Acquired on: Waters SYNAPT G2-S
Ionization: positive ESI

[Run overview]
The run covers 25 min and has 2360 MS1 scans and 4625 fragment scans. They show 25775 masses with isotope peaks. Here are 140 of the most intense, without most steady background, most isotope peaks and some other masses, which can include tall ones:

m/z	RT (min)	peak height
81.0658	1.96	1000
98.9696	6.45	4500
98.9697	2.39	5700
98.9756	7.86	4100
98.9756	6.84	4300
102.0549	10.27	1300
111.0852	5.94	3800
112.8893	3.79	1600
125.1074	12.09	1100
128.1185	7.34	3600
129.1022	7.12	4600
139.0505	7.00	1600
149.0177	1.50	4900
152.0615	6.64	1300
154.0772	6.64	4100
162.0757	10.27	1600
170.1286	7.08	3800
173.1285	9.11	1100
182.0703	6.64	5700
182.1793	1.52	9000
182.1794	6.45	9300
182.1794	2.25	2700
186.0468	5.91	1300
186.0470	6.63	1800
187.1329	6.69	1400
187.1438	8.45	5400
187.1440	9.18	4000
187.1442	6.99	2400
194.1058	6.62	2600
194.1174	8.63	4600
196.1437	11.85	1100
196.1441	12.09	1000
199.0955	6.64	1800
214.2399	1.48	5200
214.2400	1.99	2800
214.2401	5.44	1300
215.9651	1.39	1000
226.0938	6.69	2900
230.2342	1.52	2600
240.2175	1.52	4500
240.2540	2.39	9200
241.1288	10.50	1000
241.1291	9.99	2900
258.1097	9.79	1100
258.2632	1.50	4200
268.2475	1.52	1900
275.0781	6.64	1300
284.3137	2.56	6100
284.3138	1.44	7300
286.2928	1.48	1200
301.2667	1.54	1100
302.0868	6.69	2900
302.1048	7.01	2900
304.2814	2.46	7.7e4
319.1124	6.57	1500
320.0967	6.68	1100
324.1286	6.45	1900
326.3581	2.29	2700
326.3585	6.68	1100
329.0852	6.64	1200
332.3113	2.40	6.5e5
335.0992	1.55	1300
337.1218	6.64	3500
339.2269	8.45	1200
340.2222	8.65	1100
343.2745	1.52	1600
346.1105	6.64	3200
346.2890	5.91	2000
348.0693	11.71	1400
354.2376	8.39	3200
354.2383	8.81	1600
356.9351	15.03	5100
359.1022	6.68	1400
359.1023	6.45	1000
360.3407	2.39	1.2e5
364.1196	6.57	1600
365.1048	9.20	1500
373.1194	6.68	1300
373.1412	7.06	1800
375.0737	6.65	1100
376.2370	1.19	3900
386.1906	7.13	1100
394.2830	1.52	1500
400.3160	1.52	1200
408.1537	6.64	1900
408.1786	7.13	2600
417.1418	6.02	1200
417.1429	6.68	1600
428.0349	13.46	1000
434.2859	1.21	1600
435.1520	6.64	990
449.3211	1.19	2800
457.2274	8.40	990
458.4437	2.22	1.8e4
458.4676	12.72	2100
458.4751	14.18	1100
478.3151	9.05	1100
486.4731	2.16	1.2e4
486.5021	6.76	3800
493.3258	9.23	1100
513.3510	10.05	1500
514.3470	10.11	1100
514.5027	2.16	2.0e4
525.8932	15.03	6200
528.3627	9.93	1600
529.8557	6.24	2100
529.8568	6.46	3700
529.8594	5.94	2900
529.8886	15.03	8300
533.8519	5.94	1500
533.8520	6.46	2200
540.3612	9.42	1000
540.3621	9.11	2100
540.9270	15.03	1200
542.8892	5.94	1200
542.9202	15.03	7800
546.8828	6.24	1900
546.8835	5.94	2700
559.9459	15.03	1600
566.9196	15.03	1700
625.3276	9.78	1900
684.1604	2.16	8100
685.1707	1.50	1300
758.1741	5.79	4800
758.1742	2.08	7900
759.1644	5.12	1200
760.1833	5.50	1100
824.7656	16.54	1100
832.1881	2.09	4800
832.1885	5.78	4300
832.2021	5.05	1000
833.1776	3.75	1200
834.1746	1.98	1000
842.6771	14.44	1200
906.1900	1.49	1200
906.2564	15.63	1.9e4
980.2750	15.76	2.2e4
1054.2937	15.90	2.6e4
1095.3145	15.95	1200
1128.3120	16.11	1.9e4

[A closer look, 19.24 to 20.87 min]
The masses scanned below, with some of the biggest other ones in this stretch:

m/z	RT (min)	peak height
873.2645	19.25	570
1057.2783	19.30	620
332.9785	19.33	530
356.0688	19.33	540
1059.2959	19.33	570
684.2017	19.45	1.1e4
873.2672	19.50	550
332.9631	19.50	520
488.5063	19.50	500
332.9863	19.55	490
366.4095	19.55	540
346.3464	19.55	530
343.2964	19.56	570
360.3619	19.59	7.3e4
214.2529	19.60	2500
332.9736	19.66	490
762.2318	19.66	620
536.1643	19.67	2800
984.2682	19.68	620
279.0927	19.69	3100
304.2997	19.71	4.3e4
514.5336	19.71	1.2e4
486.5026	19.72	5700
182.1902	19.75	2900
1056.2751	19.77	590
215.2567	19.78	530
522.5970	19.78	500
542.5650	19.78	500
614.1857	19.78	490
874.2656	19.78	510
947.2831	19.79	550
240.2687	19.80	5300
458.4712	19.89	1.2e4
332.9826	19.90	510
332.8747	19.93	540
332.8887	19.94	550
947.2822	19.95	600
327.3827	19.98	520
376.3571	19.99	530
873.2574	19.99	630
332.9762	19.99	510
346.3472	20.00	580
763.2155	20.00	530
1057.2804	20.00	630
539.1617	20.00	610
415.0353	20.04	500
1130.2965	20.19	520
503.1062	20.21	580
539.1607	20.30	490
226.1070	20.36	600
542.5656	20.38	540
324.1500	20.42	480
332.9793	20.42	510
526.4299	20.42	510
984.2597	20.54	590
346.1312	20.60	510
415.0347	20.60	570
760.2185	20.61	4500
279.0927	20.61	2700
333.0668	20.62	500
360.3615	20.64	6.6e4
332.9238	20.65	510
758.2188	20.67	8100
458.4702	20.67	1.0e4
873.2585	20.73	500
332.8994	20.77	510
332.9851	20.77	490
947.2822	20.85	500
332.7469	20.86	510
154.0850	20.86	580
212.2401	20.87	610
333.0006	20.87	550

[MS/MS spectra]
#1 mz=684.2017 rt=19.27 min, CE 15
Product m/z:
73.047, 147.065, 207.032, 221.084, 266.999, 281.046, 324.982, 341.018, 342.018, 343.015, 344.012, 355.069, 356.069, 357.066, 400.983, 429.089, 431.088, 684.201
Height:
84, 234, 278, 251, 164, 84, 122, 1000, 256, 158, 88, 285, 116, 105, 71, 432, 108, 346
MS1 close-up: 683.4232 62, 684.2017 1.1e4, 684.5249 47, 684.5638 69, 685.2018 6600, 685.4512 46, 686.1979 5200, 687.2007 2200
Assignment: Likely siloxane background ion. A better scan would help confirm this. Estimated probability 0.93.

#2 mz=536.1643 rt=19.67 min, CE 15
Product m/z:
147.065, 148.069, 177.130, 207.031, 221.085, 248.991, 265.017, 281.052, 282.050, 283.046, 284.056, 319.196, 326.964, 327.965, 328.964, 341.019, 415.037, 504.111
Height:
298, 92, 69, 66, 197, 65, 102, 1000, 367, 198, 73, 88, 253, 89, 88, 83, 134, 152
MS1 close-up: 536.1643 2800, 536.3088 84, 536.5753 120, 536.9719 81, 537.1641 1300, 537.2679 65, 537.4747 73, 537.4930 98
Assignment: Likely siloxane background ion. Estimated probability 0.95.

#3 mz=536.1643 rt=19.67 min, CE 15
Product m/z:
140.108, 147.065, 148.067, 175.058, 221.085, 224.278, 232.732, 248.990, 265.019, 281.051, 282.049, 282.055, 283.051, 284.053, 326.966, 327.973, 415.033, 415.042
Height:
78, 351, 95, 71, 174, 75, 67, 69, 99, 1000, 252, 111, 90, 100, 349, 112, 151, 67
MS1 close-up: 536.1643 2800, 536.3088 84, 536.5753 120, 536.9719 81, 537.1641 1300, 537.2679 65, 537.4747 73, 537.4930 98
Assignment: Likely siloxane background ion. Estimated probability 0.95.

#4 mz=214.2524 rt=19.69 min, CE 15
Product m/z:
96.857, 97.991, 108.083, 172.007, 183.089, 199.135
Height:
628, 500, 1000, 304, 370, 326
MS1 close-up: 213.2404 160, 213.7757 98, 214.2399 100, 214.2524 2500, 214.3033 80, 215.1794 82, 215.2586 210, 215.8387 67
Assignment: Best ion formula, uncertain: C14H32N+. Much of the strong signal is not assigned to this ion.

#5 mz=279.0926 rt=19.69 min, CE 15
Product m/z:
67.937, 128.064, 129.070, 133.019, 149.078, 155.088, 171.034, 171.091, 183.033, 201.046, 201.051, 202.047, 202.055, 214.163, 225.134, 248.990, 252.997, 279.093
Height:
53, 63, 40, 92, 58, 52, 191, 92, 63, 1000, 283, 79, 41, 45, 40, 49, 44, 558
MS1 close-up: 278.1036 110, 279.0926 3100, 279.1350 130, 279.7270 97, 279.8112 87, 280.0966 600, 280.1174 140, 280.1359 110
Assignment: [M+H]+ of C18H15OP; best candidate, uncertain: Triphenylphosphine oxide, O=P(c1ccccc1)(c1ccccc1)c1ccccc1. Estimated probability 0.58. Likely class: Benzene and substituted derivatives. A better scan would help confirm this.
Peak formulas, by exact mass: 201.046 C12H10OP+ (loss of C6H6); 279.093 C18H16OP+ (precursor)
Structure candidates for C18H15OP [M+H]+, most likely first: Triphenylphosphine oxide, O=P(c1ccccc1)(c1ccccc1)c1ccccc1: 0.58; not listed: 0.42

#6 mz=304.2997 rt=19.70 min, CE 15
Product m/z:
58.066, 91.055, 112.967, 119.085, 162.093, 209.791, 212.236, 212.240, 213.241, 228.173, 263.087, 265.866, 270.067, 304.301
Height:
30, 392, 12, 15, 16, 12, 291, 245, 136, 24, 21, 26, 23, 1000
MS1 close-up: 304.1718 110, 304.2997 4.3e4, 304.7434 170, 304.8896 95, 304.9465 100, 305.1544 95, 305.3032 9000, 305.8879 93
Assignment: Likely Benzododecinium, CCCCCCCCCCCC[N+](C)(C)Cc1ccccc1 or a close isomer (C21H38N, [M]+). A better scan would help confirm this. Estimated probability 0.88.
Peak formulas, by exact mass: 58.066 C3H8N+; 91.055 C7H7+; 212.236 C14H30N+ (loss of C7H8); 304.301 C21H38N+ (precursor)

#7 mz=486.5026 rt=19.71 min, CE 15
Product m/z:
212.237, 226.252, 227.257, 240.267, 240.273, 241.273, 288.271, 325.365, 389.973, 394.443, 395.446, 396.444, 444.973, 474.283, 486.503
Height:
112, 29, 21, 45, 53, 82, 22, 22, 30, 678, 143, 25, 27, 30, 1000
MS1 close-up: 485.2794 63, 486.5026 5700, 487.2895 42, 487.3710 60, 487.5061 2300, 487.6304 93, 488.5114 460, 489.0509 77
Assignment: Ion C34H64N+, likely [M]+ of C34H64N; structure open. Estimated probability 0.85. Likely class: Benzene and substituted derivatives.
Peak formulas, by exact mass: 212.237 C14H30N+; 226.252 C15H32N+; 240.267 C16H34N+; 394.443 C27H56N+ (loss of C7H8); 486.503 C34H64N+ (precursor)
Structure candidates for C34H64N [M]+, most likely first: benzyl-methyl-di(tridecyl)azanium, CCCCCCCCCCCCC[N+](C)(CCCCCCCCCCCCC)Cc1ccccc1: 0.20; CCCCCCCCCCCCCC[N+](C)(CCCCCCCCCCCC)Cc1ccccc1 (in silico): 0.15; not listed: 0.65

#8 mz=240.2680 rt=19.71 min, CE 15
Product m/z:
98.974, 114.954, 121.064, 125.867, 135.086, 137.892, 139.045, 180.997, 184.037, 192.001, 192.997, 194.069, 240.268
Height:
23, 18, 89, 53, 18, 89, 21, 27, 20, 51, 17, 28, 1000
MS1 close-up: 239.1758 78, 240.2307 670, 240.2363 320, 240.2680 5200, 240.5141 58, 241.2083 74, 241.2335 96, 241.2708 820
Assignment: Best ion formula, uncertain: C16H34N+. May be an in-source fragment.

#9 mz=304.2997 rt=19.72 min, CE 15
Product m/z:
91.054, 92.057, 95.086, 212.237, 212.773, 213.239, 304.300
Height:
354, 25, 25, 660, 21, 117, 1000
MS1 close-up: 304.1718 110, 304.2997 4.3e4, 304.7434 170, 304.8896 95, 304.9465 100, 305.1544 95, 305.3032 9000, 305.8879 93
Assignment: Tentatively Benzododecinium, CCCCCCCCCCCC[N+](C)(C)Cc1ccccc1 or a related isomer (C21H38N, [M]+). Estimated probability 0.63.
Peak formulas, by exact mass: 91.054 C7H7+; 212.237 C14H30N+ (loss of C7H8); 304.300 C21H38N+ (precursor)

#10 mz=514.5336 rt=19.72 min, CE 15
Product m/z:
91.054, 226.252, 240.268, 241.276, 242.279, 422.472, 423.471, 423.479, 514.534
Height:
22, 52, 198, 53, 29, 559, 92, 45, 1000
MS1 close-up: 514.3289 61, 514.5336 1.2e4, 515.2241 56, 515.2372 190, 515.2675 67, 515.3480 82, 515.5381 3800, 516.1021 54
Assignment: Best ion formula, uncertain: C36H68N+. Estimated probability 0.76. Likely class: Benzene and substituted derivatives.
Peak formulas, by exact mass: 226.252 C15H32N+; 240.268 C16H34N+; 422.472 C29H60N+ (loss of C7H8); 514.534 C36H68N+ (precursor)
Structure candidates for C36H68N [M]+, most likely first: benzyl-methyl-di(tetradecyl)azanium, CCCCCCCCCCCCCC[N+](C)(CCCCCCCCCCCCCC)Cc1ccccc1: 0.38; benzyl-didodecyl-(3-methylbutyl)azanium, CCCCCCCCCCCC[N+](CCCCCCCCCCCC)(CCC(C)C)Cc1ccccc1: 0.03; not listed: 0.59

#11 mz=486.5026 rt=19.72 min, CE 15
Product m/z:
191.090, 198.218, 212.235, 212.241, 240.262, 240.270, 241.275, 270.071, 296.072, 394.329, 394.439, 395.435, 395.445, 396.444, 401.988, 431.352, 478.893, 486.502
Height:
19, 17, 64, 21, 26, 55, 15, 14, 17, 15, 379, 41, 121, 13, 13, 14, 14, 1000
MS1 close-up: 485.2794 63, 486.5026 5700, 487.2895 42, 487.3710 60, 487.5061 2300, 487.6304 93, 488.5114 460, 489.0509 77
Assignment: Best ion formula, uncertain: C34H64N+. Estimated probability 0.54.
Peak formulas, by exact mass: 212.235 C14H30N+; 240.270 C16H34N+; 394.439 C27H56N+ (loss of C7H8); 486.502 C34H64N+ (precursor)

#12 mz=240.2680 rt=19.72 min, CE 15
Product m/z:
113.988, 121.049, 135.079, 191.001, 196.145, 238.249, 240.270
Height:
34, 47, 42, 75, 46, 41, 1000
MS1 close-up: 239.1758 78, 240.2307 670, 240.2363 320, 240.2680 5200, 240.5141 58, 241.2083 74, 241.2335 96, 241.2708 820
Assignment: Best ion formula, uncertain: C16H34N+. May be an in-source fragment.

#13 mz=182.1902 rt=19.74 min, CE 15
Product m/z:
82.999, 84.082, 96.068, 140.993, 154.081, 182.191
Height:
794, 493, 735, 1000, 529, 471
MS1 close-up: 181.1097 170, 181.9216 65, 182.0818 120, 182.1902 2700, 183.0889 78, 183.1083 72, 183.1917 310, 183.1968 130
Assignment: Best ion formula, uncertain: C12H24N+. A better scan would help confirm this. Much of the strong signal is not assigned to this ion.

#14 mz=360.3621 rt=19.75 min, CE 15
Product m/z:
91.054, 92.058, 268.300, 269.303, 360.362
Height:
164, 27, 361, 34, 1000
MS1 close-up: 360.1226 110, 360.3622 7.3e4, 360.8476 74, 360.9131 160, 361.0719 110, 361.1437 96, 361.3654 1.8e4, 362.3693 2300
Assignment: Likely Cetalkonium, CCCCCCCCCCCCCCCC[N+](C)(C)Cc1ccccc1 or a close isomer (C25H46N, [M]+). Estimated probability 0.80.
Peak formulas, by exact mass: 91.054 C7H7+; 268.300 C18H38N+ (loss of C7H8); 360.362 C25H46N+ (precursor)

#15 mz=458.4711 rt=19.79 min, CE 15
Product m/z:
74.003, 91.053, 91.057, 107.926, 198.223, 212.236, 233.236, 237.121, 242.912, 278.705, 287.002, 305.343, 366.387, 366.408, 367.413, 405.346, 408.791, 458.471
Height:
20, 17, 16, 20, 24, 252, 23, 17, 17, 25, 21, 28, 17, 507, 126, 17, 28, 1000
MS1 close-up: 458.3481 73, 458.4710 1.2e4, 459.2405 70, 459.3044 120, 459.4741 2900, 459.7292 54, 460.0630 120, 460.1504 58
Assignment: Ion C32H60N+, likely [M]+ of C32H60N; structure open. Estimated probability 0.74. Likely class: Benzene and substituted derivatives.
Peak formulas, by exact mass: 212.236 C14H30N+; 366.408 C25H52N+ (loss of C7H8); 458.471 C32H60N+ (precursor)
Structure candidates for C32H60N [M]+, most likely first: benzyl-didodecyl-methylazanium, CCCCCCCCCCCC[N+](C)(CCCCCCCCCCCC)Cc1ccccc1: 0.38; benzyl-dimethyl-tricosylazanium, CCCCCCCCCCCCCCCCCCCCCCC[N+](C)(C)Cc1ccccc1: 0.22; not listed: 0.40

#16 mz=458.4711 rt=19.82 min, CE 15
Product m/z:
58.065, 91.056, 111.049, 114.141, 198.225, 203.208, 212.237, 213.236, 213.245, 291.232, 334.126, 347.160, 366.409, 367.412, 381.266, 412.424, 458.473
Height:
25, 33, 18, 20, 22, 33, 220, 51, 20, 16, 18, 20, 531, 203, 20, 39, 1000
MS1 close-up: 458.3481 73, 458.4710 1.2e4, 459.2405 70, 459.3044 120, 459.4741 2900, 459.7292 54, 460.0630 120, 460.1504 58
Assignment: Likely benzyl-didodecyl-methylazanium, CCCCCCCCCCCC[N+](C)(CCCCCCCCCCCC)Cc1ccccc1 or a close isomer (C32H60N, [M]+). Estimated probability 0.73. Likely class: Benzene and substituted derivatives.
Peak formulas, by exact mass: 58.065 C3H8N+; 91.056 C7H7+; 212.237 C14H30N+; 366.409 C25H52N+ (loss of C7H8); 458.473 C32H60N+ (precursor)

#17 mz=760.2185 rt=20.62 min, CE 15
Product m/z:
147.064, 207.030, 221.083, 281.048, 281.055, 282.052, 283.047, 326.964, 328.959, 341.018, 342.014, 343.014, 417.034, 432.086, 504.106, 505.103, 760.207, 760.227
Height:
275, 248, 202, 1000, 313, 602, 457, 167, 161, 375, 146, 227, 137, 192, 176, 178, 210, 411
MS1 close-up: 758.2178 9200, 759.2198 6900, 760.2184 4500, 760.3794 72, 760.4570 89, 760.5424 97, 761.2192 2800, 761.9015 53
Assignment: Likely siloxane background ion. Estimated probability 0.95.

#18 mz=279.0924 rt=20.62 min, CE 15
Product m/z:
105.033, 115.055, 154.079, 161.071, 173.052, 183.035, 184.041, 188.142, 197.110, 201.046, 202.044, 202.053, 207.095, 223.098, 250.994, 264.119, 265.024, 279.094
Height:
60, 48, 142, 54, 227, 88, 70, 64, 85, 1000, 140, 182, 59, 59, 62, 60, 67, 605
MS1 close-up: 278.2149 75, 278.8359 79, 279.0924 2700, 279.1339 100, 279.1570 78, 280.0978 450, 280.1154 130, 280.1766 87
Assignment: [M+H]+ of C18H15OP; best candidate, uncertain: Triphenylphosphine oxide, O=P(c1ccccc1)(c1ccccc1)c1ccccc1. Estimated probability 0.62. Likely class: Benzene and substituted derivatives.
Peak formulas, by exact mass: 201.046 C12H10OP+ (loss of C6H6); 279.094 C18H16OP+ (precursor)
Structure candidates for C18H15OP [M+H]+, most likely first: Triphenylphosphine oxide, O=P(c1ccccc1)(c1ccccc1)c1ccccc1: 0.62; not listed: 0.38

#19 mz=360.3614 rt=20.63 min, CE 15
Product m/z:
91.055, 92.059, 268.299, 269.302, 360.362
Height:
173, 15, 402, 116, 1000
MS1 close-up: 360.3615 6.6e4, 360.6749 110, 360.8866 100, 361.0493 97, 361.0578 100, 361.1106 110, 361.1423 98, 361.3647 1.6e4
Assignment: Likely Cetalkonium, CCCCCCCCCCCCCCCC[N+](C)(C)Cc1ccccc1 or a close isomer (C25H46N, [M]+). Estimated probability 0.80.
Peak formulas, by exact mass: 91.055 C7H7+; 268.299 C18H38N+ (loss of C7H8); 360.362 C25H46N+ (precursor)

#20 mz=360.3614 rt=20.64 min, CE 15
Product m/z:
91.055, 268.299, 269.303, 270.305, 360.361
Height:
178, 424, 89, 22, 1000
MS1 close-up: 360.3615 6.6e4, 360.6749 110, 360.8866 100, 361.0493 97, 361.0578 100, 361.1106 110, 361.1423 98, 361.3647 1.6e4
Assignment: Likely Cetalkonium, CCCCCCCCCCCCCCCC[N+](C)(C)Cc1ccccc1 or a close isomer (C25H46N, [M]+). Estimated probability 0.80. Likely class: Benzene and substituted derivatives.
Peak formulas, by exact mass: 91.055 C7H7+; 268.299 C18H38N+ (loss of C7H8); 360.361 C25H46N+ (precursor)

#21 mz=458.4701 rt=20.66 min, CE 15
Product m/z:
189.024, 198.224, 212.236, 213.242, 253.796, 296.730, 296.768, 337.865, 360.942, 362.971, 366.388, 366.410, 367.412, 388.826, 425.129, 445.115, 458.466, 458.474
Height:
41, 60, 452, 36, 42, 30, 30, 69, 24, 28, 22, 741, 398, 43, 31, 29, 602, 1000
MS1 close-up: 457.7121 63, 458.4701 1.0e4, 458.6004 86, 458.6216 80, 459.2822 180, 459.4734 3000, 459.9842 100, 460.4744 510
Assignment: Likely benzyl-didodecyl-methylazanium, CCCCCCCCCCCC[N+](C)(CCCCCCCCCCCC)Cc1ccccc1 or a close isomer (C32H60N, [M]+). Estimated probability 0.73. Likely class: Benzene and substituted derivatives.
Peak formulas, by exact mass: 212.236 C14H30N+; 366.410 C25H52N+ (loss of C7H8); 458.466 C32H60N+ (precursor); 458.474 C32H60N+ (precursor)

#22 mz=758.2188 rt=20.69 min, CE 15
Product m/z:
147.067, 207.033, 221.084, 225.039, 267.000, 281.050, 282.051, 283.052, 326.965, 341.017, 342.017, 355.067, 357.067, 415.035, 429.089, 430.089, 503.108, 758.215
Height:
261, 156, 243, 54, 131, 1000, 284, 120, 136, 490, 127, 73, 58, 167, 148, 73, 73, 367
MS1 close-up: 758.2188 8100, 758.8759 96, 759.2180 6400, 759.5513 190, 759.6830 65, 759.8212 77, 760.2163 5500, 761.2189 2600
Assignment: Likely siloxane background ion. Estimated probability 0.95.

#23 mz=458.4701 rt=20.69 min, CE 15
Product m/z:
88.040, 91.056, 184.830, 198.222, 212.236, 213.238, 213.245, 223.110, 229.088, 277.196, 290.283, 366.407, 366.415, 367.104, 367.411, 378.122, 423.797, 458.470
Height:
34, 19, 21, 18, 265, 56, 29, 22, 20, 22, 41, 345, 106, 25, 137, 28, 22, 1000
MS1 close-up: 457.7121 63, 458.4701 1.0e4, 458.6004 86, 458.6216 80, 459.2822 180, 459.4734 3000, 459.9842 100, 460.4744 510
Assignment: Tentatively benzyl-didodecyl-methylazanium, CCCCCCCCCCCC[N+](C)(CCCCCCCCCCCC)Cc1ccccc1 or a related isomer (C32H60N, [M]+). Estimated probability 0.69. Likely class: Benzene and substituted derivatives.
Peak formulas, by exact mass: 198.222 C13H28N+; 212.236 C14H30N+; 290.283 C20H36N+ (loss of C12H24); 366.407 C25H52N+ (loss of C7H8); 458.470 C32H60N+ (precursor)

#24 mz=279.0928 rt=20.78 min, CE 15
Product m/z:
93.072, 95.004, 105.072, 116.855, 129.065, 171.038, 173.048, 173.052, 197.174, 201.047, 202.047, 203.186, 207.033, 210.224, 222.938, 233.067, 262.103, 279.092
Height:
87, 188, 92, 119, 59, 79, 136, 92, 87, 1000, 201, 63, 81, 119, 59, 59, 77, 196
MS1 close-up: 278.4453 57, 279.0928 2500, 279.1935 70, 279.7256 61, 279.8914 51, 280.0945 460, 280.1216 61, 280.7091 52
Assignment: [M+H]+ of C18H15OP; best candidate, uncertain: Triphenylphosphine oxide, O=P(c1ccccc1)(c1ccccc1)c1ccccc1. Estimated probability 0.62. Likely class: Benzene and substituted derivatives.
Peak formulas, by exact mass: 201.047 C12H10OP+ (loss of C6H6); 279.092 C18H16OP+ (precursor)
Structure candidates for C18H15OP [M+H]+, most likely first: Triphenylphosphine oxide, O=P(c1ccccc1)(c1ccccc1)c1ccccc1: 0.62; not listed: 0.38

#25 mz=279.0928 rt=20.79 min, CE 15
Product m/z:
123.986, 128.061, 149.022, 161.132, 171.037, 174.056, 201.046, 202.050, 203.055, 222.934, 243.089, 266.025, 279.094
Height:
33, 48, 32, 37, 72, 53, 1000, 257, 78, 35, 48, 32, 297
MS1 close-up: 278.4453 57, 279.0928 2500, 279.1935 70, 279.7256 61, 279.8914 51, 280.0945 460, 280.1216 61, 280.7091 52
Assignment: [M+H]+ of C18H15OP; best candidate, uncertain: Triphenylphosphine oxide, O=P(c1ccccc1)(c1ccccc1)c1ccccc1. Estimated probability 0.58. Likely class: Benzene and substituted derivatives. A better scan would help confirm this.
Peak formulas, by exact mass: 201.046 C12H10OP+ (loss of C6H6); 279.094 C18H16OP+ (precursor)
Structure candidates for C18H15OP [M+H]+, most likely first: Triphenylphosphine oxide, O=P(c1ccccc1)(c1ccccc1)c1ccccc1: 0.58; not listed: 0.42

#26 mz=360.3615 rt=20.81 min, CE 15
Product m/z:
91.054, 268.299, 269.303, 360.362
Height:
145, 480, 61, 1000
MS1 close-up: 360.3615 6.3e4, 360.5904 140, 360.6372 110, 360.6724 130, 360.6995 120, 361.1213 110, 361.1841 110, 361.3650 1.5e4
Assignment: Likely Cetalkonium, CCCCCCCCCCCCCCCC[N+](C)(C)Cc1ccccc1 or a close isomer (C25H46N, [M]+). Estimated probability 0.80. Likely class: Benzene and substituted derivatives.
Peak formulas, by exact mass: 91.054 C7H7+; 268.299 C18H38N+ (loss of C7H8); 360.362 C25H46N+ (precursor)

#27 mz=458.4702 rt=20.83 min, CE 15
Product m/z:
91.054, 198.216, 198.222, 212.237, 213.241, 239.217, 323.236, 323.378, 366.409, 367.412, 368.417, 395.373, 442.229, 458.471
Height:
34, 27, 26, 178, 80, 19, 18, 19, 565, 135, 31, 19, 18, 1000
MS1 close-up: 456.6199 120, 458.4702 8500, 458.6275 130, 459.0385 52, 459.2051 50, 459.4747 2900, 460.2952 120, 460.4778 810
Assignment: Ion C32H60N+, likely [M]+ of C32H60N; structure open. A better scan would help confirm this. Estimated probability 0.72.
Peak formulas, by exact mass: 91.054 C7H7+; 198.222 C13H28N+; 212.237 C14H30N+; 366.409 C25H52N+ (loss of C7H8); 458.471 C32H60N+ (precursor)
Structure candidates for C32H60N [M]+, most likely first: benzyl-didodecyl-methylazanium, CCCCCCCCCCCC[N+](C)(CCCCCCCCCCCC)Cc1ccccc1: 0.28; benzyl-dimethyl-tricosylazanium, CCCCCCCCCCCCCCCCCCCCCCC[N+](C)(C)Cc1ccccc1: 0.13; not listed: 0.59

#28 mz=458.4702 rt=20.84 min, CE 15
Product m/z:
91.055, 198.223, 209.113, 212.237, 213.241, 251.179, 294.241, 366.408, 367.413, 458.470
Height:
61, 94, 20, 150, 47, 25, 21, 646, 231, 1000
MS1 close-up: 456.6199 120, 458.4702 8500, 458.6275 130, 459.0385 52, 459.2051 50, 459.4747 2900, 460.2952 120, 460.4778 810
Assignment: Ion C32H60N+, likely [M]+ of C32H60N; structure open. Estimated probability 0.77. Likely class: Benzene and substituted derivatives.
Peak formulas, by exact mass: 91.055 C7H7+; 198.223 C13H28N+; 212.237 C14H30N+; 366.408 C25H52N+ (loss of C7H8); 458.470 C32H60N+ (precursor)
Structure candidates for C32H60N [M]+, most likely first: benzyl-didodecyl-methylazanium, CCCCCCCCCCCC[N+](C)(CCCCCCCCCCCC)Cc1ccccc1: 0.38; benzyl-dimethyl-tricosylazanium, CCCCCCCCCCCCCCCCCCCCCCC[N+](C)(C)Cc1ccccc1: 0.18; benzyl-propyl-di(undecyl)azanium, CCCCCCCCCCC[N+](CCC)(CCCCCCCCCCC)Cc1ccccc1: 0.03; not listed: 0.41

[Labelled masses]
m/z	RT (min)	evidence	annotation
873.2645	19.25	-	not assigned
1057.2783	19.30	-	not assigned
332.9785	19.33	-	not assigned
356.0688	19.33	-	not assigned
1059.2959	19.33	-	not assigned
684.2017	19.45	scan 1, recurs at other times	probably a siloxane background ion (perhaps background, or a peak's tail)
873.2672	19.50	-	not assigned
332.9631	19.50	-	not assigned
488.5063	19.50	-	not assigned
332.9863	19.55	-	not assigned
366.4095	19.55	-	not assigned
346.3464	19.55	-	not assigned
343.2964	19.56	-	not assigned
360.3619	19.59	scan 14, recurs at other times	likely Cetalkonium or an isomer, C25H46N [M]+, usually a lab contaminant (perhaps background, or a peak's tail)
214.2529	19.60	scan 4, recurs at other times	tentatively C14H32N+ (the spectrum may be mixed) (perhaps background, or a peak's tail)
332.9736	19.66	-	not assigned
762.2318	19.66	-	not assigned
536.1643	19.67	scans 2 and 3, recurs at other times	probably a siloxane background ion (perhaps background, or a peak's tail)
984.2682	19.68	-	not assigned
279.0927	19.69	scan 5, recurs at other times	tentatively Triphenylphosphine oxide, C18H15OP [M+H]+, usually a lab contaminant (perhaps background, or a peak's tail)
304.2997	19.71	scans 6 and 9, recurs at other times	likely Benzododecinium or an isomer, C21H38N [M]+, usually a lab contaminant (perhaps background, or a peak's tail)
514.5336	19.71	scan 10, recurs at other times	tentatively C36H68N+ (perhaps background, or a peak's tail)
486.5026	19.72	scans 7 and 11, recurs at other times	probably C34H64N [M]+ (perhaps background, or a peak's tail)
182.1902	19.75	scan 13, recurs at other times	tentatively C12H24N+ (the spectrum may be mixed) (perhaps background, or a peak's tail)
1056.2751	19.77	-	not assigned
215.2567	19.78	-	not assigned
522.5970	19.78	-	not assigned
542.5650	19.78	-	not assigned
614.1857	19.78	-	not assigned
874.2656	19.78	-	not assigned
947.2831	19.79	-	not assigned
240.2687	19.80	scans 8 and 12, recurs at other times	tentatively C16H34N+ (perhaps background, or a peak's tail)
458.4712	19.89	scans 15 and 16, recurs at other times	likely benzyl-didodecyl-methylazanium or an isomer, C32H60N [M]+, usually a lab contaminant (perhaps background, or a peak's tail)
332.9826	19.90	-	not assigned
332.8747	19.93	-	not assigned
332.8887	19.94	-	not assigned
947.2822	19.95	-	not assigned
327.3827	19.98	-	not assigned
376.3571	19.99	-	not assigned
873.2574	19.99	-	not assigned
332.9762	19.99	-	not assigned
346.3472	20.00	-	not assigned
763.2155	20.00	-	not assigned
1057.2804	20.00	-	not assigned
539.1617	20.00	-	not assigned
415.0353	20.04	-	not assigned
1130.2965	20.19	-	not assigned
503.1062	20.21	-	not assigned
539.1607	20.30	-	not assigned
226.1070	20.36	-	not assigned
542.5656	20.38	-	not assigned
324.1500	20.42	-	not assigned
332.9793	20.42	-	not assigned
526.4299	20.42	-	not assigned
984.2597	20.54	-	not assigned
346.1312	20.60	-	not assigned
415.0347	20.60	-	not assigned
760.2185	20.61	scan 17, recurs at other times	probably a siloxane background ion (perhaps background, or a peak's tail)
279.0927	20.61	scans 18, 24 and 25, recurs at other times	tentatively Triphenylphosphine oxide, C18H15OP [M+H]+, usually a lab contaminant (perhaps background, or a peak's tail)
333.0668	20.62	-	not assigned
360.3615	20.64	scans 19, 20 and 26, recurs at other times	likely Cetalkonium or an isomer, C25H46N [M]+, usually a lab contaminant (perhaps background, or a peak's tail)
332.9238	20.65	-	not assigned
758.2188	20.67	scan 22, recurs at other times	probably a siloxane background ion (perhaps background, or a peak's tail)
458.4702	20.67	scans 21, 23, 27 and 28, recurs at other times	likely benzyl-didodecyl-methylazanium or an isomer, C32H60N [M]+, usually a lab contaminant (perhaps background, or a peak's tail)
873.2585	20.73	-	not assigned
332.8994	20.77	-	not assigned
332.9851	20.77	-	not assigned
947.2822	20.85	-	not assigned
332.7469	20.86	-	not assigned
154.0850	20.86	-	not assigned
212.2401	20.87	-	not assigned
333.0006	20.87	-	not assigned